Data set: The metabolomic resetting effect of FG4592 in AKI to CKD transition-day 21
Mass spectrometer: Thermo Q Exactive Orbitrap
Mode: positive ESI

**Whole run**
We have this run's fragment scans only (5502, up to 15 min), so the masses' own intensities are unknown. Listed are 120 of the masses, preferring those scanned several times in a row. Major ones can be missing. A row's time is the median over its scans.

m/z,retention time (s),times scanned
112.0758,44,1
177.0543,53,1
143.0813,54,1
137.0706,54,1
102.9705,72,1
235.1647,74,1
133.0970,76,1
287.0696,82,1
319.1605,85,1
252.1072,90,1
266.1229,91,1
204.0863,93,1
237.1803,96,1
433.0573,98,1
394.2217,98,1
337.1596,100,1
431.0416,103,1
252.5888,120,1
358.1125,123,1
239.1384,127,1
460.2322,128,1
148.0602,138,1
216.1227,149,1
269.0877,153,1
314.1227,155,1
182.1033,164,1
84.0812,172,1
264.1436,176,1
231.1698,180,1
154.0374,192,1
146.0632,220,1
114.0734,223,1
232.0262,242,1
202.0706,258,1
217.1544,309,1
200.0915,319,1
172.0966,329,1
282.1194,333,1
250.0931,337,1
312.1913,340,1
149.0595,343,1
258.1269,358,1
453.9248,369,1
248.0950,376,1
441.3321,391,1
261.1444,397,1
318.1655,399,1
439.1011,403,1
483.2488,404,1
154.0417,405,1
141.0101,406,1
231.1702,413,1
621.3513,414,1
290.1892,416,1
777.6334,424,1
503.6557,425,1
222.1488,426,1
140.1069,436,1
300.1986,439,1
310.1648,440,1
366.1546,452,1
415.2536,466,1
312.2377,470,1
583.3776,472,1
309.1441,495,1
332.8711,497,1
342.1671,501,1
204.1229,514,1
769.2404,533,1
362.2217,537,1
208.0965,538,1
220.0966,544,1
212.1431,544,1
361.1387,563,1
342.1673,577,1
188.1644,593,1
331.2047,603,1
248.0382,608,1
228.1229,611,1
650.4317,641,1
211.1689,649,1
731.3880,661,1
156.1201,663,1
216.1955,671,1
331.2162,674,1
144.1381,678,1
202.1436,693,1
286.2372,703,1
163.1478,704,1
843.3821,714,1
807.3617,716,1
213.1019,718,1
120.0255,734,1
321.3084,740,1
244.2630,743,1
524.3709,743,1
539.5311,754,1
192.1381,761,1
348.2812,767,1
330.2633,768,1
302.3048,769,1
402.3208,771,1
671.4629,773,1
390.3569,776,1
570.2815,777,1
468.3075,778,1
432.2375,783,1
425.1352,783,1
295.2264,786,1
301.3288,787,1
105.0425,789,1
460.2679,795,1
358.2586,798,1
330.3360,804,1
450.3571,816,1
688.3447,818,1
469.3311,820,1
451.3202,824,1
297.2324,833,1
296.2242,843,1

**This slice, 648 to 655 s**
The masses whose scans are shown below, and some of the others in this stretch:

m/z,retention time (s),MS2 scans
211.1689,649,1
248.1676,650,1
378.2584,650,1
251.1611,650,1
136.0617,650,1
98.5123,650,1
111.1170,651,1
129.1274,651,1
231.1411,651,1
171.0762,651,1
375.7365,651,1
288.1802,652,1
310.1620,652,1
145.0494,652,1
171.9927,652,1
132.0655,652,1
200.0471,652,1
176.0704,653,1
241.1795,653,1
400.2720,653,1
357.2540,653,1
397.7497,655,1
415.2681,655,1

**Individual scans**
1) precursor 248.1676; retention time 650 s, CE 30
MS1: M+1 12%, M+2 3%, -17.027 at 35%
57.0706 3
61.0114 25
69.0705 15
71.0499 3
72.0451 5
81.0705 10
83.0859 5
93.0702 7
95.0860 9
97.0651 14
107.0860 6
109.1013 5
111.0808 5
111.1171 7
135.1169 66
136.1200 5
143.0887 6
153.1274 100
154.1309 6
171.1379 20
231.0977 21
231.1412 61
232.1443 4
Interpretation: Ion formula C12H26NO2S+; adduct and structure open.
Assigned peaks: 61.0114 = C2H5S+; 69.0705 = C5H9+; 72.0451 = C3H6NO+; 81.0705 = C6H9+; 83.0859 = C6H11+; 93.0702 = C7H9+; 95.0860 = C7H11+; 97.0651 = C6H9O+; 107.0860 = C8H11+; 109.1013 = C8H13+; 111.0808 = C7H11O+; 111.1171 = C8H15+; 135.1169 = C10H15+; 143.0887 = C8H15S+; 153.1274 = C10H17O+; 171.1379 = C10H19O2+; 231.1412 = C12H23O2S+

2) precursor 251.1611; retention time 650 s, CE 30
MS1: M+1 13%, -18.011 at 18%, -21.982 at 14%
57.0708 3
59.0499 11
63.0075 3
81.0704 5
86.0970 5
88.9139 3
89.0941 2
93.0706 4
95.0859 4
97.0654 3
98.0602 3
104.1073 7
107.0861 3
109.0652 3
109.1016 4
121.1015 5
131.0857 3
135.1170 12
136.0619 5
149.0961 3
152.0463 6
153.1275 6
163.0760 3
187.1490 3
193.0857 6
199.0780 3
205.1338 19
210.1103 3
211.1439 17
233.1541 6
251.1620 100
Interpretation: Small ions: 153.1275 C10H17O+, 136.0619 C5H6N5+, 109.1016 C8H13+, 104.1073 C5H14NO+, 97.0654 C6H9O+, 95.0859 C7H11+, 86.0970 C5H12N+, 81.0704 C6H9+. Possible markers: 136.0619 (protonated adenine), 104.1073 (choline), 86.0970 (leucine or isoleucine immonium).

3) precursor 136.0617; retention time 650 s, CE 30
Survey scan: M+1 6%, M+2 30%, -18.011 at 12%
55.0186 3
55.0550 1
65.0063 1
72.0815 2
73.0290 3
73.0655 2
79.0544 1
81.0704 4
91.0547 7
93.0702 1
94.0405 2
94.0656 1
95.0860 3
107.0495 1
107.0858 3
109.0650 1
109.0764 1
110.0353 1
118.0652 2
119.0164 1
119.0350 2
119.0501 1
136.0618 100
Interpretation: Ion formula probably C5H6N5+.

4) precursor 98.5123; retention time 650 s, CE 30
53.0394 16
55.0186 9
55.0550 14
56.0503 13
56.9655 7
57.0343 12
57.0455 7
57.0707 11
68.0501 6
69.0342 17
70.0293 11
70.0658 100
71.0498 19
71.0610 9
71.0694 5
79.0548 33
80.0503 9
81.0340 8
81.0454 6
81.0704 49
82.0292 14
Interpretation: Not annotated.

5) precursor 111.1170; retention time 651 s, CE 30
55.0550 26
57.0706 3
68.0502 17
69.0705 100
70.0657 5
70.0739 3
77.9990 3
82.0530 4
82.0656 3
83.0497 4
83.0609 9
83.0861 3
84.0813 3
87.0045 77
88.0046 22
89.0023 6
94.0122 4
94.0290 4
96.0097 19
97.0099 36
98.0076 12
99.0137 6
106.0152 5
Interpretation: Ion formula probably C8H15+. Some main peaks are unassigned, so the spectrum may be mixed. The spectrum may be mixed.

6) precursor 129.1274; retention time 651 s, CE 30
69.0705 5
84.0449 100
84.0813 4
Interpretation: Ion formula probably C8H17O+. This ion alone may not settle the call. Some main peaks are unassigned, so the spectrum may be mixed. The spectrum may be mixed.

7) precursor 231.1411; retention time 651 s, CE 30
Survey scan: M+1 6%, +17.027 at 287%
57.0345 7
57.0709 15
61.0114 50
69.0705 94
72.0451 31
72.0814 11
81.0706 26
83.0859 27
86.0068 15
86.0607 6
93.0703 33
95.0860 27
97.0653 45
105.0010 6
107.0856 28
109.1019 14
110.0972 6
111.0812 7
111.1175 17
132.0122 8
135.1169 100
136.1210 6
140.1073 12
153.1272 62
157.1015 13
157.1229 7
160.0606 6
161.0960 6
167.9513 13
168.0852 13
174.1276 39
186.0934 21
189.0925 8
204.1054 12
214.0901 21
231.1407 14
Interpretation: Ion formula C12H23O2S+; adduct and structure open.
Assigned peaks: 57.0345 = C3H5O+; 57.0709 = C4H9+; 61.0114 = C2H5S+; 69.0705 = C5H9+; 81.0706 = C6H9+; 83.0859 = C6H11+; 93.0703 = C7H9+; 95.0860 = C7H11+; 97.0653 = C6H9O+; 105.0010 = C3H5O2S+; 107.0856 = C8H11+; 109.1019 = C8H13+; 111.0812 = C7H11O+; 111.1175 = C8H15+; 135.1169 = C10H15+; 153.1272 = C10H17O+; 157.1229 = C9H17O2+; 231.1407 = C12H23O2S+ precursor

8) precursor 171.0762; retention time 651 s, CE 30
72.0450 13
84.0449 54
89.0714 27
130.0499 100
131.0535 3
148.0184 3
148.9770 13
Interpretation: Tentatively Aceglutamide, CC(=O)NC(CCC(N)=O)C(=O)O (C7H12N2O4, [M+H-H2O]+). The spectrum may be mixed.
Candidates for C7H12N2O4 [M+H-H2O]+, with the chance of each: Aceglutamide, CC(=O)NC(CCC(N)=O)C(=O)O (55%); other (45%)
Assigned peaks: 72.0450 = C3H6NO+; 84.0449 = C4H6NO+; 89.0714 = C3H9N2O+; 130.0499 = C5H8NO3+

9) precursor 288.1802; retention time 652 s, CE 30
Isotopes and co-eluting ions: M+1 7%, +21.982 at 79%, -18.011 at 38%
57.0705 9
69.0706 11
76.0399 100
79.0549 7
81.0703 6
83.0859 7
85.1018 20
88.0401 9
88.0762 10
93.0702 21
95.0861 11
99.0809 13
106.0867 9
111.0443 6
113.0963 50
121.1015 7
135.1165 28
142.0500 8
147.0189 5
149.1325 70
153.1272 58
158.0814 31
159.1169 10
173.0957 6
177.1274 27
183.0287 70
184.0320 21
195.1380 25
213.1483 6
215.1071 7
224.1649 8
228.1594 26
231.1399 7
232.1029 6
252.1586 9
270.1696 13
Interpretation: Likely formula C14H25NO5 ([M+H]+, ion C14H26NO5+). Likely class: Carboxylic acids and derivatives.
Assigned peaks: 57.0705 = C4H9+; 69.0706 = C5H9+; 76.0399 = C2H6NO2+; 79.0549 = C6H7+; 81.0703 = C6H9+; 83.0859 = C6H11+; 85.1018 = C6H13+; 88.0401 = C3H6NO2+; 88.0762 = C4H10NO+; 93.0702 = C7H9+; 95.0861 = C7H11+; 99.0809 = C6H11O+; 106.0867 = C4H12NO2+; 111.0443 = C6H7O2+; 113.0963 = C7H13O+; 121.1015 = C9H13+; 135.1165 = C10H15+; 142.0500 = C6H8NO3+; 149.1325 = C11H17+; 153.1272 = C10H17O+; 158.0814 = C7H12NO3+; 159.1169 = C12H15+; 173.0957 = C12H13O+; 177.1274 = C12H17O+; 195.1380 = C12H19O2+; 213.1483 = C12H21O3+; 224.1649 = C13H22NO2+; 228.1594 = C12H22NO3+; 270.1696 = C14H24NO4+

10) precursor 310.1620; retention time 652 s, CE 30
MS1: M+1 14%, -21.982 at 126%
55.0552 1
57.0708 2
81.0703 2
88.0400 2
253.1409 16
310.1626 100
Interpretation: Elutes with scan 9, and together they fit one molecule, C14H25NO5, as [M+H]+ there and [M+Na]+ here. So this ion is probably C14H25NNaO5+.
Assigned peaks: 55.0552 = C4H7+; 57.0708 = C4H9+; 81.0703 = C6H9+; 88.0400 = C3H6NO2+; 253.1409 = C12H22NaO4+; 310.1626 = C14H25NNaO5+ precursor

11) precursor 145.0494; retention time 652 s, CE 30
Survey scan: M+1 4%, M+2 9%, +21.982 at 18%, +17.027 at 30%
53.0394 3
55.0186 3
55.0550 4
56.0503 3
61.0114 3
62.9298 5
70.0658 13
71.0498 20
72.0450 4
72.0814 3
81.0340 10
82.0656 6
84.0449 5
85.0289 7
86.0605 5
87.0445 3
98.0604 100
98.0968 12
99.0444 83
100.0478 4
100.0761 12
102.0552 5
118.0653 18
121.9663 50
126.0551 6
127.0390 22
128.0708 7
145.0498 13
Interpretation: Mass differences fit H2O to 127.0390, CH2O2 to 99.0444, CH2O2 + H2O to 81.0340, C2H2O3 to 71.0498. Small ions: 127.0390 C6H7O3+, 99.0444 C5H7O2+, 85.0289 C4H5O2+, 84.0449 C4H6NO+, 82.0656 C5H8N+, 81.0340 C5H5O+, 71.0498 C4H7O+.

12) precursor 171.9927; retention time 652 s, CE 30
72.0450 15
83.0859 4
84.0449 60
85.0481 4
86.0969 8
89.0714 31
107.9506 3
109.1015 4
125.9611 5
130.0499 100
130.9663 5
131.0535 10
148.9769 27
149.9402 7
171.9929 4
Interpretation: No annotation. The spectrum may be mixed.

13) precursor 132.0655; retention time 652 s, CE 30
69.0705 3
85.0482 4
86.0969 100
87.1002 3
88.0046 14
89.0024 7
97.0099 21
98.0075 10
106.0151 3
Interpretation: Ion formula probably C5H10NO3+. Some main peaks are unassigned, so the spectrum may be mixed. The spectrum may be mixed.

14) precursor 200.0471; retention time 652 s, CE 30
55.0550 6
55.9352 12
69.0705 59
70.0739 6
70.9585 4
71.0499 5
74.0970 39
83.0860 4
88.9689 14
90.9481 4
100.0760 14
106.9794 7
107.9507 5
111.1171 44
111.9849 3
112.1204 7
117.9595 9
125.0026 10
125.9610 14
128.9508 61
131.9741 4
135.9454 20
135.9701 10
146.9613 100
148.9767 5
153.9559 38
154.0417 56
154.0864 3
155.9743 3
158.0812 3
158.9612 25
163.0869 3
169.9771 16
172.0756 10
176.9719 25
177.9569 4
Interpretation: Likely formula C9H10ClNO2 ([M+H]+, ion C9H11ClNO2+). Some main peaks are unassigned, so the spectrum may be mixed. The spectrum may be mixed.

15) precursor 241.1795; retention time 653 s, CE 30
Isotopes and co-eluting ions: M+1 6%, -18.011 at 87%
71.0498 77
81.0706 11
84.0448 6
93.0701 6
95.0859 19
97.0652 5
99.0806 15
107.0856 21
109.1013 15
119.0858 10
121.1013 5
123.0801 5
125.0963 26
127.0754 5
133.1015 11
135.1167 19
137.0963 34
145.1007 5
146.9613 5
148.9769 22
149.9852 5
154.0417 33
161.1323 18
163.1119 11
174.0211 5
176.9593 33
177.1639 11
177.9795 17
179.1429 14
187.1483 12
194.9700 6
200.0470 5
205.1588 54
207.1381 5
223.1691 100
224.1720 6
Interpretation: Ion formula C14H25O3+; adduct and structure open.
Assigned peaks: 71.0498 = C4H7O+; 81.0706 = C6H9+; 93.0701 = C7H9+; 95.0859 = C7H11+; 97.0652 = C6H9O+; 99.0806 = C6H11O+; 107.0856 = C8H11+; 109.1013 = C8H13+; 119.0858 = C9H11+; 121.1013 = C9H13+; 123.0801 = C8H11O+; 125.0963 = C8H13O+; 127.0754 = C7H11O2+; 135.1167 = C10H15+; 137.0963 = C9H13O+; 145.1007 = C11H13+; 161.1323 = C12H17+; 163.1119 = C11H15O+; 177.1639 = C13H21+; 179.1429 = C12H19O+; 187.1483 = C14H19+; 205.1588 = C14H21O+; 207.1381 = C13H19O2+; 223.1691 = C14H23O2+

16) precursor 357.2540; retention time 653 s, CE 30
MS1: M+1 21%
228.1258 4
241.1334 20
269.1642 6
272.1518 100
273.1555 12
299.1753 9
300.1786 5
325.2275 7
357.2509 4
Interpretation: Ion formula C22H33N2O2+; adduct and structure open.
Assigned peaks: 241.1334 = C15H17N2O+; 272.1518 = C16H20N2O2+•; 299.1753 = C18H23N2O2+; 325.2275 = C21H29N2O+; 357.2509 = C22H33N2O2+ precursor

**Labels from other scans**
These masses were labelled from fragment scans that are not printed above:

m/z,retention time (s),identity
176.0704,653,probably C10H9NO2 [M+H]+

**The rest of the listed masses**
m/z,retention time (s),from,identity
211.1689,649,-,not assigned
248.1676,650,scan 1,C12H26NO2S+
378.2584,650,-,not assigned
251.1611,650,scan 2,not assigned
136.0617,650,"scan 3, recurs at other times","tentatively C5H6N5+ (perhaps background, or a peak's tail)"
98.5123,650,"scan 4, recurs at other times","not assigned (perhaps background, or a peak's tail)"
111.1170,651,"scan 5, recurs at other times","tentatively C8H15+ (the spectrum may be mixed) (perhaps background, or a peak's tail)"
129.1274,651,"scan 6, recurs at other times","tentatively C8H17O+ (the spectrum may be mixed) (perhaps background, or a peak's tail)"
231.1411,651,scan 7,C12H23O2S+
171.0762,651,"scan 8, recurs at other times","tentatively Aceglutamide, C7H12N2O4 [M+H-H2O]+ (the spectrum may be mixed) (perhaps background, or a peak's tail)"
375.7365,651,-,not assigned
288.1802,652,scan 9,probably C14H25NO5 [M+H]+
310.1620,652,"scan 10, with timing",probably [M+Na]+ of the molecule that gives 288.1802 (C14H25NO5)
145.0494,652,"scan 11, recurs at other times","not assigned (perhaps background, or a peak's tail)"
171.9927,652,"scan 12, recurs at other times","not assigned (perhaps background, or a peak's tail)"
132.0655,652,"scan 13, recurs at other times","tentatively C5H10NO3+ (the spectrum may be mixed) (perhaps background, or a peak's tail)"
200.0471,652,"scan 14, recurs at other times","probably C9H10ClNO2 [M+H]+ (the spectrum may be mixed) (perhaps background, or a peak's tail)"
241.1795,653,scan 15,C14H25O3+
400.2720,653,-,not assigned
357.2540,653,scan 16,C22H33N2O2+
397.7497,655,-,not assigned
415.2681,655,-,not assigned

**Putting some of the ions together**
- At 652 s, 2 masses probably come from one molecule, C14H25NO5: 288.1802 [M+H]+ and 310.1620 [M+Na]+.